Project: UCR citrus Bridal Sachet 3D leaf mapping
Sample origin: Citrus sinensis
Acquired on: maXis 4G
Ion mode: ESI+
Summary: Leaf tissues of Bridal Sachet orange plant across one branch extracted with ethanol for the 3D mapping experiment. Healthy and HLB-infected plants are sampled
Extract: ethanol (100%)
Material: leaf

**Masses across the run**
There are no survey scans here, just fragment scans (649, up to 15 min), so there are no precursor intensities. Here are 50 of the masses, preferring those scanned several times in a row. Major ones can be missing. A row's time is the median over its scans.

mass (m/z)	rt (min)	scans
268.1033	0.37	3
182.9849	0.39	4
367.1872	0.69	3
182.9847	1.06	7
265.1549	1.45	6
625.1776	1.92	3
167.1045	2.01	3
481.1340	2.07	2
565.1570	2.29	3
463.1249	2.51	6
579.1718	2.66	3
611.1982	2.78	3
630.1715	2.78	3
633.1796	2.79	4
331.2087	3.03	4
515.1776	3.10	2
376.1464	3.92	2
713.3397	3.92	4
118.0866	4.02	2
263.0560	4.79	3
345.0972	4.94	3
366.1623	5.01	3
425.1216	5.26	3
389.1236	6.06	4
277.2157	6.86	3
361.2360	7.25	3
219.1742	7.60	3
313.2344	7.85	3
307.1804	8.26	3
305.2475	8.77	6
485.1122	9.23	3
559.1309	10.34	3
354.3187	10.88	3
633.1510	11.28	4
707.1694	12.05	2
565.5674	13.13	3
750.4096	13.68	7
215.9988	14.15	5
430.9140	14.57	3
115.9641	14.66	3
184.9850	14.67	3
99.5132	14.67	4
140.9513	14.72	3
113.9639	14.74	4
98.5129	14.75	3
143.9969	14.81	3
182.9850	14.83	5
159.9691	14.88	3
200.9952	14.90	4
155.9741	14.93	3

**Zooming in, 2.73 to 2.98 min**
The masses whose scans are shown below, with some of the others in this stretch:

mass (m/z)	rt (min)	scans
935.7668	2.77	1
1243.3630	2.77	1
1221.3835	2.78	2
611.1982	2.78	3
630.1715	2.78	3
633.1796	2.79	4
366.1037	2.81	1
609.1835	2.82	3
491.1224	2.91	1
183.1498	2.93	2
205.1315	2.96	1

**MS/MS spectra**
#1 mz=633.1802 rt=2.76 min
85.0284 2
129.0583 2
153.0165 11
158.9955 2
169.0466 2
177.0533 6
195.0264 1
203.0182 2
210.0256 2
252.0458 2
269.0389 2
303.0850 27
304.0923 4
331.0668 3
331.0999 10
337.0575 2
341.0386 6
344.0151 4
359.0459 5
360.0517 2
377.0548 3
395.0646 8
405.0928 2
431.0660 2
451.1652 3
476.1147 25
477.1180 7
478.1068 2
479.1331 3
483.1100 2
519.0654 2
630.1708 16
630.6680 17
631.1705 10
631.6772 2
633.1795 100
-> [M+Na]+ of C28H34O15; probably COc1cc(C2CC(=O)c3c(O)cc(OC4OC(CO)C(O)C(O)C4OC4OC(C)C(O)C(O)C4O)cc3O2)ccc1O or a near isomer.
Fragment ions: 633.1795 precursor; 405.0928 C21H18NaO7+; 359.0459 C10H15O14+; 337.0575 C8H17O14+; 331.0668 C13H15O10+; 203.0182 C7H7O7+; 177.0533 C10H9O3+; 169.0466 C6H10NaO4+; 85.0284 C4H5O2+

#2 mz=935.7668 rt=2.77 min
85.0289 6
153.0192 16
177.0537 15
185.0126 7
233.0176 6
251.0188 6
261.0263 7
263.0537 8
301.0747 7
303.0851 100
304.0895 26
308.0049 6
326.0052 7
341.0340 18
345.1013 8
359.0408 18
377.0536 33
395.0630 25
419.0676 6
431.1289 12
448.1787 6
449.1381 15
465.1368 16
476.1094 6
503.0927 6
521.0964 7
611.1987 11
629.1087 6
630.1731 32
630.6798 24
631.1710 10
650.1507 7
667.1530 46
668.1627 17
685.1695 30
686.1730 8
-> Formula: undetermined. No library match.

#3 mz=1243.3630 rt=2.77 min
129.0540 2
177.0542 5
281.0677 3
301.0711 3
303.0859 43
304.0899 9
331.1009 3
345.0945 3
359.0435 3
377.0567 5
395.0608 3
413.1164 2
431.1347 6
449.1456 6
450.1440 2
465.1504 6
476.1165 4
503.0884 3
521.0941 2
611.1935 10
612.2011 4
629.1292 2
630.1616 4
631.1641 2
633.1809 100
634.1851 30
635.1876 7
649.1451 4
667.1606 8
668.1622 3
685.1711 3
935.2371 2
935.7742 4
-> Comes out with scan 1, and the two masses fit one molecule, C28H34O15, as [M+Na]+ there and [2M+Na]+ here. The ion is then C56H68NaO30+.

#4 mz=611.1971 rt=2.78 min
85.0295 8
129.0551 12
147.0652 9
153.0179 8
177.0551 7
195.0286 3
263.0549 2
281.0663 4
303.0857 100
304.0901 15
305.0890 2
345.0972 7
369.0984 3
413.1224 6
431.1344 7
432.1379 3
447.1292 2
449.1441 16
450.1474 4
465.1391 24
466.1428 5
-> Comes out with scan 1, and together they fit one molecule, C28H34O15, as [M+Na]+ there and [M+H]+ here. Without that clue: [M+H]+, C28H34O15, COc1ccc(C2CC(=O)c3c(O)cc(OC4OC(COC5OC(C)C(O)C(O)C5O)C(O)C(O)C4O)cc3O2)cc1O, Hesperidin [level 2] Alternative with the same formula: Neohesperidin (COc1ccc(C2CC(=O)c3c(O)cc(OC4OC(CO)C(O)C(O)C4OC4OC(C)C(O)C(O)C4O)cc3O2)cc1O). Compound class: Flavonoids.
Fragment ions: 465.1391 C22H25O11+; 449.1441 C22H25O10+; 431.1344 C22H23O9+; 413.1224 C22H21O8+; 345.0972 C18H17O7+; 303.0857 C16H15O6+; 263.0549 C13H11O6+; 195.0286 C9H7O5+; 177.0551 C10H9O3+; 153.0179 C7H5O4+; 147.0652 C6H11O4+; 129.0551 C6H9O3+; 85.0295 C4H5O2+

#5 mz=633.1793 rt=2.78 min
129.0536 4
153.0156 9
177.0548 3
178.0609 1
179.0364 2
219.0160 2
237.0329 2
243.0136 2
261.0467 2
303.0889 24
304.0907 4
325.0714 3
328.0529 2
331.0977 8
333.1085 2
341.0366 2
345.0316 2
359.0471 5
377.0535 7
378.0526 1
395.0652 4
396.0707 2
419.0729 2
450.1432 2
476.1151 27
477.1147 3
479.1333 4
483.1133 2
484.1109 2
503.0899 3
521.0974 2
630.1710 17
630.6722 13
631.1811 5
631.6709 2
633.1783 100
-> [M+Na]+ of C28H34O15; probably COc1cc(C2CC(=O)c3c(O)cc(OC4OC(CO)C(O)C(O)C4OC4OC(C)C(O)C(O)C4O)cc3O2)ccc1O or a near isomer.
Fragment ions: 633.1783 precursor; 477.1147 C26H21O9+; 359.0471 C10H15O14+; 303.0889 C9H19O11+; 261.0467 C6H13O11+; 243.0136 C9H7O8+; 177.0548 C10H9O3+; 153.0156 C5H6NaO4+; 129.0536 C6H9O3+

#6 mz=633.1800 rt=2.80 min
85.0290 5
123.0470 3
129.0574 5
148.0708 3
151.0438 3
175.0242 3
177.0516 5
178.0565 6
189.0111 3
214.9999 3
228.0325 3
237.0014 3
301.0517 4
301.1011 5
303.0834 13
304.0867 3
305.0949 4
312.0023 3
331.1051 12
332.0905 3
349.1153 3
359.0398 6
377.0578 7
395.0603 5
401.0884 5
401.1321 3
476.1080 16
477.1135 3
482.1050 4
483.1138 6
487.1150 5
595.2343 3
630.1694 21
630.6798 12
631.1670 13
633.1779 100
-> Ion formula C28H34NaO15+; adduct and structure open. Likely class: Flavonoids. This scan alone may not settle the call.
Fragment ions: 633.1779 precursor; 487.1150 C22H24NaO11+; 401.1321 C23H22NaO5+; 377.0578 C10H17O15+; 177.0516 C8H10NaO3+; 175.0242 C6H7O6+; 85.0290 C4H5O2+

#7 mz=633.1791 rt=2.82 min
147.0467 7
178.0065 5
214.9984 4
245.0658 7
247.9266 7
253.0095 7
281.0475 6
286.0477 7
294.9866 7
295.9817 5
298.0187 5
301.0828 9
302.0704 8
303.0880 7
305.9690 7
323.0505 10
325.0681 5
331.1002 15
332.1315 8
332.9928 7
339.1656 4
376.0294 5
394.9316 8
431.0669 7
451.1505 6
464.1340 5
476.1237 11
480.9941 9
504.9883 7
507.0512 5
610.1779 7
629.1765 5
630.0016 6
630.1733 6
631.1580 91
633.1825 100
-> Tentative composition C28H34NaO15+.

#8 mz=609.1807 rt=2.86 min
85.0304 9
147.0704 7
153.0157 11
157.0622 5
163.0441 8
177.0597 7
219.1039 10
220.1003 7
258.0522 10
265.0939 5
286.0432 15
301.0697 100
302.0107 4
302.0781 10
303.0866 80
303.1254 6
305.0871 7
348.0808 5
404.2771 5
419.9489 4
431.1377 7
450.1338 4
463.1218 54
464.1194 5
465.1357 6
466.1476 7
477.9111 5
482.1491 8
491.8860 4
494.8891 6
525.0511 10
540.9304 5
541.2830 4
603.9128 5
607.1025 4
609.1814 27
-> [M+H]+ of C28H32O15; a weak lead is Diosmin, COc1ccc(-c2cc(=O)c3c(O)cc(OC4OC(COC5OC(C)C(O)C(O)C5O)C(O)C(O)C4O)cc3o2)cc1O or something close to it. Likely class: Flavonoids.
Fragment ions: 609.1814 precursor; 465.1357 C22H25O11+; 463.1218 C22H23O11+; 305.0871 C12H17O9+; 303.1254 C10H23O10+; 303.0866 C16H15O6+; 301.0697 C16H13O6+

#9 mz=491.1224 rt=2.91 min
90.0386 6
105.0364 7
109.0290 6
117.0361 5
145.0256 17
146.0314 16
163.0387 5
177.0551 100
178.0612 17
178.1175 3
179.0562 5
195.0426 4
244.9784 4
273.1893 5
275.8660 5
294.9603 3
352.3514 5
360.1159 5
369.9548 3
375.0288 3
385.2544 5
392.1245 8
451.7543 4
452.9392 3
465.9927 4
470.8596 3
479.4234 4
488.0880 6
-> Tentative composition C23H23O12+. This scan alone may not settle the call.
Fragment ions: 177.0551 C10H9O3+; 163.0387 C9H7O3+; 109.0290 C6H5O2+

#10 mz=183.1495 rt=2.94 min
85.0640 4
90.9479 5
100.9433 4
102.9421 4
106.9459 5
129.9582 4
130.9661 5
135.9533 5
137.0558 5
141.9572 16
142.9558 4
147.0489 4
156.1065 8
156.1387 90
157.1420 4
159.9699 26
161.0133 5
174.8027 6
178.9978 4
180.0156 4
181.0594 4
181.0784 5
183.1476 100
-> Likely formula C10H18N2O ([M+H]+, ion C10H19N2O+). This scan alone may not settle the call.
Fragment ions: 183.1476 precursor; 156.1387 C9H18NO+ (HCN lost); 85.0640 C5H9O+ (C5H10N2 lost)

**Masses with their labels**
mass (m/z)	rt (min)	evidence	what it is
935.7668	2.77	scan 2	no label
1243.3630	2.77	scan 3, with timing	probably [2M+Na]+ of the molecule that gives 611.1982 (putatively Hesperidin or an isomer)
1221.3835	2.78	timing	probably [2M+H]+ of the molecule that gives 611.1982 (putatively Hesperidin or an isomer)
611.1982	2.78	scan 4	putatively Hesperidin or an isomer, C28H34O15 [M+H]+
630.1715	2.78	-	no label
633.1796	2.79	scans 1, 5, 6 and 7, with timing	likely COc1cc(C2CC(=O)c3c(O)cc(OC4OC(CO)C(O)C(O)C4OC4OC(C)C(O)C(O)C4O)cc3O2)ccc1O or an isomer, C28H34O15 [M+Na]+, though it may just be [M+Na]+ of the molecule that gives 611.1982 (putatively Hesperidin or an isomer)
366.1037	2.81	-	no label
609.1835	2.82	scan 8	tentatively Diosmin or an isomer, C28H32O15 [M+H]+
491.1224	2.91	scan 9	tentatively C23H23O12+
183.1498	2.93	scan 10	probably C10H18N2O [M+H]+
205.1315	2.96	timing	probably [M+Na]+ of the molecule that gives 183.1498 (C10H18N2O)

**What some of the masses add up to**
- At 2.78 min, 3 masses probably come from one molecule, putatively Hesperidin or an isomer (C28H34O15): 611.1982 [M+H]+, 1221.3835 [2M+H]+ and 1243.3630 [2M+Na]+.
- At 2.93 min, 2 masses probably come from one molecule, C10H18N2O: 183.1498 [M+H]+ and 205.1315 [M+Na]+.